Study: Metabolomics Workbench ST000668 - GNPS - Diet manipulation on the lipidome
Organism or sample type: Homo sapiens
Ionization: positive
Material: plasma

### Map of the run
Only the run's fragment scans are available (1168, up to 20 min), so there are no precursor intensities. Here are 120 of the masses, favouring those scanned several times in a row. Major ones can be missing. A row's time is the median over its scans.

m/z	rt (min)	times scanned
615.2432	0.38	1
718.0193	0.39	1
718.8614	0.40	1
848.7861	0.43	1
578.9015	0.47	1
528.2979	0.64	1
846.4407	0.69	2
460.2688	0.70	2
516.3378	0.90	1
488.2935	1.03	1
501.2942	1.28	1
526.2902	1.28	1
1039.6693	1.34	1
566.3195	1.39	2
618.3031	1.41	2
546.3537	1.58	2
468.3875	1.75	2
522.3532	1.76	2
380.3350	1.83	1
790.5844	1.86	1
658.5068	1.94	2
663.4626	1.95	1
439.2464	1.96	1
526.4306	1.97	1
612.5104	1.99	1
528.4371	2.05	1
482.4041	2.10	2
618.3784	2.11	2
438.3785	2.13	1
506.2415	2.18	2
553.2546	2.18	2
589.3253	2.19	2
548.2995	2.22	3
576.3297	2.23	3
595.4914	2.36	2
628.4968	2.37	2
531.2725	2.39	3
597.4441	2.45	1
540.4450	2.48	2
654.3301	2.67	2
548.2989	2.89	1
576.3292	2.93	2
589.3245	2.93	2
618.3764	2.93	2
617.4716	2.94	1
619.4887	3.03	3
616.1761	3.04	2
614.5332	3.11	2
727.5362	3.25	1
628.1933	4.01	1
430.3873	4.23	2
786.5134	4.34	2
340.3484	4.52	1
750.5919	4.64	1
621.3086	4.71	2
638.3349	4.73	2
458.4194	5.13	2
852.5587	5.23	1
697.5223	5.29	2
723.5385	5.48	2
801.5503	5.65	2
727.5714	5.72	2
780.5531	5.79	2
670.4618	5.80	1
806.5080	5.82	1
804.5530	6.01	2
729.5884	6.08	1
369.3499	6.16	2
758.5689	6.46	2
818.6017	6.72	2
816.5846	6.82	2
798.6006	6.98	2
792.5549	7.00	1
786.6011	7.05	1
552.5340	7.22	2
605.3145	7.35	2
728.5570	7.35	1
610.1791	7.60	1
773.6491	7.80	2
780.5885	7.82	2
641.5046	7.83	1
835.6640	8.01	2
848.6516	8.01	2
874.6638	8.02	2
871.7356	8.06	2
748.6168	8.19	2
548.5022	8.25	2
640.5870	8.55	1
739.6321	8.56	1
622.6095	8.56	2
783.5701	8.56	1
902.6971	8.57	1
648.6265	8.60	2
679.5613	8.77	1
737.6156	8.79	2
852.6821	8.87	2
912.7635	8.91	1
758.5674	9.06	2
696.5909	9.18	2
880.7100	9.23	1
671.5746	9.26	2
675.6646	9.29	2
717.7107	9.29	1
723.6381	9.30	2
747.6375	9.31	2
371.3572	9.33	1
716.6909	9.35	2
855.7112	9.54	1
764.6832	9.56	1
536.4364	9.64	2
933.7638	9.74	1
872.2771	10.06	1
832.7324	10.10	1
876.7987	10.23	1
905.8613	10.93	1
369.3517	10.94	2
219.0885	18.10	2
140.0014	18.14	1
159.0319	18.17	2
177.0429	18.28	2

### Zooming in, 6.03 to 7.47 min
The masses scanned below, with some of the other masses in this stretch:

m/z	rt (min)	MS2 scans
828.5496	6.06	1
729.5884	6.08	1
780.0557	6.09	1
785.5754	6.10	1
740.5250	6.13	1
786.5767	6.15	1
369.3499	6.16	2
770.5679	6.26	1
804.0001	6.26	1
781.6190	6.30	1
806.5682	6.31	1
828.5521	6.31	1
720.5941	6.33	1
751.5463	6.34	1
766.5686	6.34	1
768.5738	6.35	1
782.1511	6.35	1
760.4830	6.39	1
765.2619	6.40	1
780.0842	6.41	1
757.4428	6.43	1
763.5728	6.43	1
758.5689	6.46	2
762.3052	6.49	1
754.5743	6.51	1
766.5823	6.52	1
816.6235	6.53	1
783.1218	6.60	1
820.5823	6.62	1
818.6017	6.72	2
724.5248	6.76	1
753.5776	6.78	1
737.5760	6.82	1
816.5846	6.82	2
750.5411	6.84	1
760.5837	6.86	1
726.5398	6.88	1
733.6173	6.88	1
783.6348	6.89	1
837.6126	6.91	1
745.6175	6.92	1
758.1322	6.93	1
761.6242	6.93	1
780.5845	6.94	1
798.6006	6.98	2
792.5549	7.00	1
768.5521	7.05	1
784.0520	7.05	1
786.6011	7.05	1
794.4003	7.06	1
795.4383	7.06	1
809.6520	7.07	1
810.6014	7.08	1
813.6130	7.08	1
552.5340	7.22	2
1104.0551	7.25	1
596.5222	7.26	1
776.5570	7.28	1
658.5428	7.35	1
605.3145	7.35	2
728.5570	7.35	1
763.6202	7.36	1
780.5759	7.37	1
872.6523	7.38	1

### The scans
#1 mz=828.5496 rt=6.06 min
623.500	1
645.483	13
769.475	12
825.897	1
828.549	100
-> Ion C46H80NNaO8P+, likely [M+Na]+ of C46H80NO8P; structure open. Class: Glycerophospholipids.
Fragment ions: 828.549 = C46H80NNaO8P+ (precursor); 769.475 = C43H71NaO8P+ loss of C3H9N

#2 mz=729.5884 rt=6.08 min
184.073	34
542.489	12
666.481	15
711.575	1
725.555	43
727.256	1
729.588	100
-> [M+H]+ of SM 36:2;O2, C41H81N2O6P (rule-based lipid annotation).
Fragment ions: 729.588 = C41H82N2O6P+ (precursor); 184.073 = C5H15NO4P+

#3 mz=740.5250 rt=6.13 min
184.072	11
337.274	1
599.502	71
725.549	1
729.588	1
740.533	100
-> Level 4: C41H75NO8P+.
Fragment ions: 599.502 = C39H67O4+ loss of C2H8NO4P; 184.072 = C5H15NO4P+

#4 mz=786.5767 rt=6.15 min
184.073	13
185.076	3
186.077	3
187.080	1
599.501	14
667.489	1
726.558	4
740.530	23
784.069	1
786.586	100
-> Precursor loses C2H6O to 740.530, C2H4O2 to 726.558.

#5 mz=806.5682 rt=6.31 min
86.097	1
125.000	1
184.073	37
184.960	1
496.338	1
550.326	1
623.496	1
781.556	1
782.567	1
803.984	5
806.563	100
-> [M+H]+ of PC 38:6, C46H80NO8P (rule-based lipid annotation).
Fragment ions: 806.563 = C46H81NO8P+ (precursor); 184.073 = C5H15NO4P+

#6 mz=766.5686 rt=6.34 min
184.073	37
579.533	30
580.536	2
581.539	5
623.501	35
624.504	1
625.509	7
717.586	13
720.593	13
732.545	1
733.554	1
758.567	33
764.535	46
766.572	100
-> Level 3: PC O-36:5 | C44H80NO7P | [M+H]+.
Fragment ions: 766.572 = C44H81NO7P+ (precursor); 579.533 = C37H71O4+ loss of C7H10NO3P; 184.073 = C5H15NO4P+

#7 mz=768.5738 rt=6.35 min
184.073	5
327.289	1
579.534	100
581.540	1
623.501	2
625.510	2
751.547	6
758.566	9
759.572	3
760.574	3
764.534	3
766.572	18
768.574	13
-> Lipid: PG 34:0 (C40H79O10P, [M+NH4]+).
Fragment ions: 751.547 = C40H80O10P+ loss of NH3; 579.534 = C37H71O4+

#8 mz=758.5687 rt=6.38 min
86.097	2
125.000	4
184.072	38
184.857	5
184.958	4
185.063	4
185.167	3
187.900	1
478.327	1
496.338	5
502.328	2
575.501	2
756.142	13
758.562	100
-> Fragments are those of a phosphatidylcholine. Mass fits PC 34:2, C42H80NO8P, as [M+H]+.
Fragment ions: 758.562 = C42H81NO8P+ (precursor); 575.501 = C37H67O4+ loss of C5H14NO4P; 502.328 = C26H49NO6P+; 496.338 = C24H51NO7P+; 184.072 = C5H15NO4P+; 125.000 = C2H6O4P+; 86.097 = C5H12N+

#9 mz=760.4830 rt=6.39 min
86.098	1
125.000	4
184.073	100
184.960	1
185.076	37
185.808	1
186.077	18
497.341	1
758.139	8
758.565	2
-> Tentative composition C41H72NNaO8P+. A better scan would help confirm this.

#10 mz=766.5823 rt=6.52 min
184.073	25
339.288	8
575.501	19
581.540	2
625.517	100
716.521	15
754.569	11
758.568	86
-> The ion is C44H81NO7P+. Class: Glycerophospholipids.
Fragment ions: 575.501 = C37H67O4+ loss of C7H14NO3P; 339.288 = C21H39O3+; 184.073 = C5H15NO4P+

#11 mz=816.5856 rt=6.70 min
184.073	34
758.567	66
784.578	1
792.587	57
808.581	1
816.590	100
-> ether phosphatidylcholine; PC O-40:8; C48H82NO7P; [M+H]+.
Fragment ions: 816.590 = C48H83NO7P+ (precursor); 184.073 = C5H15NO4P+

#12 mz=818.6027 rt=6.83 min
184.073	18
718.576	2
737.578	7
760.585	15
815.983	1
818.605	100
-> [M+H]+ of PC O-40:7, C48H84NO7P (rule-based lipid annotation). Sum composition; the individual chains are not resolved.
Fragment ions: 818.605 = C48H85NO7P+ (precursor); 737.578 = C44H82O6P+ loss of C4H3NO; 184.073 = C5H15NO4P+

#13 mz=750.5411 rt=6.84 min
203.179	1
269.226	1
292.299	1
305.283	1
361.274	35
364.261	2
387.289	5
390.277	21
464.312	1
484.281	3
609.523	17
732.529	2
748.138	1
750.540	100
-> Ion C43H77NO7P+, likely [M+H]+ of C43H76NO7P; structure open. Class: Glycerophospholipids.
Fragment ions: 750.540 = C43H77NO7P+ (precursor); 732.529 = C43H75NO6P+ loss of H2O; 609.523 = C41H69O3+ loss of C2H8NO4P; 484.281 = C25H43NO6P+; 387.289 = C25H39O3+; 361.274 = C23H37O3+

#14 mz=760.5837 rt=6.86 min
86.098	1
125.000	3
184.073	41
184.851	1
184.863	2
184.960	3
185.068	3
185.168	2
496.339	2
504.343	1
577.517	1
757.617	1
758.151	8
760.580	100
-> PC 34:1, C42H82NO8P, [M+H]+; phosphatidylcholine by its class-specific fragments.
Fragment ions: 760.580 = C42H83NO8P+ (precursor); 496.339 = C24H51NO7P+; 184.073 = C5H15NO4P+; 125.000 = C2H6O4P+

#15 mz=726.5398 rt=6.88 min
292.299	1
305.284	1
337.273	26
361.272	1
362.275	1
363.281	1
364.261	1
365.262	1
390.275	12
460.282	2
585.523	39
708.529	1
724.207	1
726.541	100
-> Lipid PE O-36:4 (C41H76NO7P, [M+H]+); chains and positions are not fixed.
Fragment ions: 726.541 = C41H77NO7P+ (precursor); 585.523 = C39H69O3+ loss of C2H8NO4P; 460.282 = C23H43NO6P+; 337.273 = C21H37O3+

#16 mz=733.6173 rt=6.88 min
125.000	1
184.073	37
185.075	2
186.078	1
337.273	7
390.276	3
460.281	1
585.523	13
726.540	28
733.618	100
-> sphingomyelin; SM 36:0;O2; C41H85N2O6P; [M+H]+. Sum composition; the individual chains are not resolved.
Fragment ions: 733.618 = C41H86N2O6P+ (precursor); 184.073 = C5H15NO4P+

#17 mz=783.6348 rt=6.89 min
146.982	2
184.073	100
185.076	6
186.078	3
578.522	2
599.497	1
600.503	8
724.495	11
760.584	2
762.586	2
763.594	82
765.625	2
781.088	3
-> Level 3: SM 40:3;O2 | C45H87N2O6P | [M+H]+.
Fragment ions: 184.073 = C5H15NO4P+

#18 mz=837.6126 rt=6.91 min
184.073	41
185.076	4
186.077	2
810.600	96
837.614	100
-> Ion C47H86N2O8P+, likely [M+NH4]+ of C47H82NO8P; structure open. Class: Glycerophospholipids.
Fragment ions: 837.614 = C47H86N2O8P+ (precursor); 810.600 = C46H85NO8P+ loss of HCN; 184.073 = C5H15NO4P+

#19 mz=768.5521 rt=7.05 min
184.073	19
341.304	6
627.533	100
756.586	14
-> The ion is C43H79NO8P+. Class: Glycerophospholipids.
Fragment ions: 627.533 = C41H71O4+ loss of C2H8NO4P; 341.304 = C21H41O3+; 184.073 = C5H15NO4P+

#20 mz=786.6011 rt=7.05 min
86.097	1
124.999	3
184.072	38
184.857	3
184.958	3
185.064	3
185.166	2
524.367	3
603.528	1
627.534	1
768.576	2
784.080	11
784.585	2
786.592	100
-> phosphatidylcholine; PC 36:2; C44H84NO8P; [M+H]+. Sum composition; the individual chains are not resolved.
Fragment ions: 786.592 = C44H85NO8P+ (precursor); 524.367 = C26H55NO7P+; 184.072 = C5H15NO4P+; 124.999 = C2H6O4P+

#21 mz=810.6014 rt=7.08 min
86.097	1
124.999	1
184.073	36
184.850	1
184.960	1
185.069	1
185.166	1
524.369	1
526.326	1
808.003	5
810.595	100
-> PC 38:4, C46H84NO8P, [M+H]+; phosphatidylcholine by its class-specific fragments.
Fragment ions: 810.595 = C46H85NO8P+ (precursor); 184.073 = C5H15NO4P+; 124.999 = C2H6O4P+

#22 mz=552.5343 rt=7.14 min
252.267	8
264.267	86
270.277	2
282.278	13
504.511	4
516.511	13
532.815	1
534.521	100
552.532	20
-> Lipid: Cer 18:1;O2/17:0 (C35H69NO3, [M+H]+).
Fragment ions: 552.532 = C35H70NO3+ (precursor); 534.521 = C35H68NO2+ loss of H2O; 516.511 = C35H66NO+ loss of 2 H2O; 282.278 = C18H36NO+; 264.267 = C18H34N+; 252.267 = C17H34N+

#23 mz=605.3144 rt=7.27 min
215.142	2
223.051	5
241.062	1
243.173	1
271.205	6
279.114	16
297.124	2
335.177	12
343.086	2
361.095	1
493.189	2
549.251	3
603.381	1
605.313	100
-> Level 3: C33H50O6P2 | [M+H]+ | Bis (2,4-di-tert-butylphenyl) pentaerythritol diphosphite or isomer | CC(C)(C)c1ccc(OP2OCC3(CO2)COP(Oc2ccc(C(C)(C)C)cc2C(C)(C)C)OC3)c(C(C)(C)C)c1.
Fragment ions: 605.313 = C33H51O6P2+ (precursor); 271.205 = C19H27O+; 243.173 = C17H23O+; 223.051 = C11H12O3P+; 215.142 = C15H19O+

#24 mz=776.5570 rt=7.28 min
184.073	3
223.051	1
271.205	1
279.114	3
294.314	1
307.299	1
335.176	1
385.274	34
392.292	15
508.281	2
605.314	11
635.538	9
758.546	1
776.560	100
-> The ion is C45H79NO7P+. Class: Glycerophospholipids.
Fragment ions: 776.560 = C45H79NO7P+ (precursor); 635.538 = C43H71O3+ loss of C2H8NO4P; 508.281 = C27H43NO6P+; 184.073 = C5H15NO4P+

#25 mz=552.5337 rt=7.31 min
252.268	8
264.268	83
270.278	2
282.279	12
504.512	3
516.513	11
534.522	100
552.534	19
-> ceramide; Cer 18:1;O2/17:0; C35H69NO3; [M+H]+.
Fragment ions: 552.534 = C35H70NO3+ (precursor); 534.522 = C35H68NO2+ loss of H2O; 516.513 = C35H66NO+ loss of 2 H2O; 282.279 = C18H36NO+; 264.268 = C18H34N+; 252.268 = C17H34N+

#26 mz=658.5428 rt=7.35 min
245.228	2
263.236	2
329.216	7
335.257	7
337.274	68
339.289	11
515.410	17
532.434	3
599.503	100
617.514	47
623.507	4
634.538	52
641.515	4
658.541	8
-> The ion is C41H72NO5+. Class: Glycerolipids.
Fragment ions: 658.541 = C41H72NO5+ (precursor); 641.515 = C41H69O5+ loss of NH3; 623.507 = C41H67O4+ loss of H2O + NH3; 617.514 = C39H69O5+ loss of C2H3N; 599.503 = C39H67O4+ loss of C2H5NO; 515.410 = C33H55O4+ loss of C8H17NO; 339.289 = C21H39O3+; 337.274 = C21H37O3+; 335.257 = C21H35O3+

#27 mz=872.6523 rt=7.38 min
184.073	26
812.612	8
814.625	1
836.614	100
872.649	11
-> Tentative composition C52H91NO7P+.
Fragment ions: 872.649 = C52H91NO7P+ (precursor); 184.073 = C5H15NO4P+

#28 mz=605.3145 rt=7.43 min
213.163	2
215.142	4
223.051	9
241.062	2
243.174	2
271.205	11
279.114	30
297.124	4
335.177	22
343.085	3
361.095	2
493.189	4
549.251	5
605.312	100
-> Formula C33H50O6P2, ion [M+H]+. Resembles Bis (2,4-di-tert-butylphenyl) pentaerythritol diphosphite (CC(C)(C)c1cc(C(C)(C)C)ccc1OP1OCC2(CO1)COP(Oc1ccc(C(C)(C)C)cc1C(C)(C)C)OC2) but not peak for peak; possibly an isomer.
Fragment ions: 605.312 = C33H51O6P2+ (precursor); 271.205 = C19H27O+; 243.174 = C17H23O+; 223.051 = C11H12O3P+; 215.142 = C15H19O+; 213.163 = C16H21+

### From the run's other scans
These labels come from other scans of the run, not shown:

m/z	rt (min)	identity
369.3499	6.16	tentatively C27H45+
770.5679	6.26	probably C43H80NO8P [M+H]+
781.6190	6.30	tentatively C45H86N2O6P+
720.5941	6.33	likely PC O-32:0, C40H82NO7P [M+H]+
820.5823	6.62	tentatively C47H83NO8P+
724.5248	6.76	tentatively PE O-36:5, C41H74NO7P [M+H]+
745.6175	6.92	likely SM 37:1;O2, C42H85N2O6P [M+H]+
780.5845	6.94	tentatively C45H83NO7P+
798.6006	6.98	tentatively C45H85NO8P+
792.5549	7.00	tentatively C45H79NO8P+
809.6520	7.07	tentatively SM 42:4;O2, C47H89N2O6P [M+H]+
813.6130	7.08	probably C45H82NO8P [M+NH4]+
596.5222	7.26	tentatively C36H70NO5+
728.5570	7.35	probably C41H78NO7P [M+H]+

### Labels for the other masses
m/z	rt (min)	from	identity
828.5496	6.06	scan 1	probably C46H80NO8P [M+Na]+
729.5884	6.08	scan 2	SM 36:2;O2, C41H81N2O6P [M+H]+
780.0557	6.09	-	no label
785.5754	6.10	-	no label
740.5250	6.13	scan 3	C41H75NO8P+
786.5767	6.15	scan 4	no label
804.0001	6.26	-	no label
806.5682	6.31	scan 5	PC 38:6, C46H80NO8P [M+H]+
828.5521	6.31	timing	probably [M+Na]+ of the molecule that gives 806.5682 (PC 38:6)
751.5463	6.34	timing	probably [M+H]+ of the molecule that gives 768.5738 (PG 34:0 or its isomer BMP)
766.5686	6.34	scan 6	PC O-36:5, C44H80NO7P [M+H]+
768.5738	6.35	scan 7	PG 34:0 or its isomer BMP, C40H79O10P [M+NH4]+
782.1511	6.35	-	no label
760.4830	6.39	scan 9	tentatively C41H72NNaO8P+
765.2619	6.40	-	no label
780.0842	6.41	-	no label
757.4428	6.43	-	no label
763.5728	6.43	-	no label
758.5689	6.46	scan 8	PC 34:2, C42H80NO8P [M+H]+
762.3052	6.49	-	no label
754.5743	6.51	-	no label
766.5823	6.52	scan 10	C44H81NO7P+
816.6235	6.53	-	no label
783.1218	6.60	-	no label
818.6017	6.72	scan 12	PC O-40:7, C48H84NO7P [M+H]+
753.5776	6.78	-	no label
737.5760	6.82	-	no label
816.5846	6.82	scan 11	PC O-40:8, C48H82NO7P [M+H]+
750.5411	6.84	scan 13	probably C43H76NO7P [M+H]+
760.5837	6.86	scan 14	PC 34:1, C42H82NO8P [M+H]+
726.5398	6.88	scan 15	PE O-36:4, C41H76NO7P [M+H]+
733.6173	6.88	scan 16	SM 36:0;O2, C41H85N2O6P [M+H]+
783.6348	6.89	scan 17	SM 40:3;O2, C45H87N2O6P [M+H]+
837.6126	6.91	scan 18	probably C47H82NO8P [M+NH4]+
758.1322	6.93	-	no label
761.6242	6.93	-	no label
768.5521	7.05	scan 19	C43H79NO8P+
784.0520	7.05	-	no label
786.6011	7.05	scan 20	PC 36:2, C44H84NO8P [M+H]+
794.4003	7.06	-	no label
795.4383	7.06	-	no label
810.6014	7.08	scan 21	PC 38:4, C46H84NO8P [M+H]+
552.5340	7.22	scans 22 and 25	Cer 18:1;O2/17:0, C35H69NO3 [M+H]+
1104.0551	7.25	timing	probably [2M+H]+ of the molecule that gives 552.5340 (Cer 18:1;O2/17:0)
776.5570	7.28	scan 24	C45H79NO7P+
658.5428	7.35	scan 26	C41H72NO5+
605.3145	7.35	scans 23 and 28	tentatively Bis (2,4-di-tert-butylphenyl) pentaerythritol diphosphite or an isomer, C33H50O6P2 [M+H]+, usually a lab contaminant
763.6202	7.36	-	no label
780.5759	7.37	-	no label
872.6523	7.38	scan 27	tentatively C52H91NO7P+

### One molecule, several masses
- At 6.31 min, 2 masses probably come from one molecule, PC 38:6 (C46H80NO8P): 806.5682 [M+H]+ and 828.5521 [M+Na]+.
- At 6.35 min, 2 masses probably come from one molecule, PG 34:0 or its isomer BMP (C40H79O10P): 768.5738 [M+NH4]+ and 751.5463 [M+H]+.
- At 7.22 min, 2 masses probably come from one molecule, Cer 18:1;O2/17:0 (C35H69NO3): 552.5340 [M+H]+ and 1104.0551 [2M+H]+.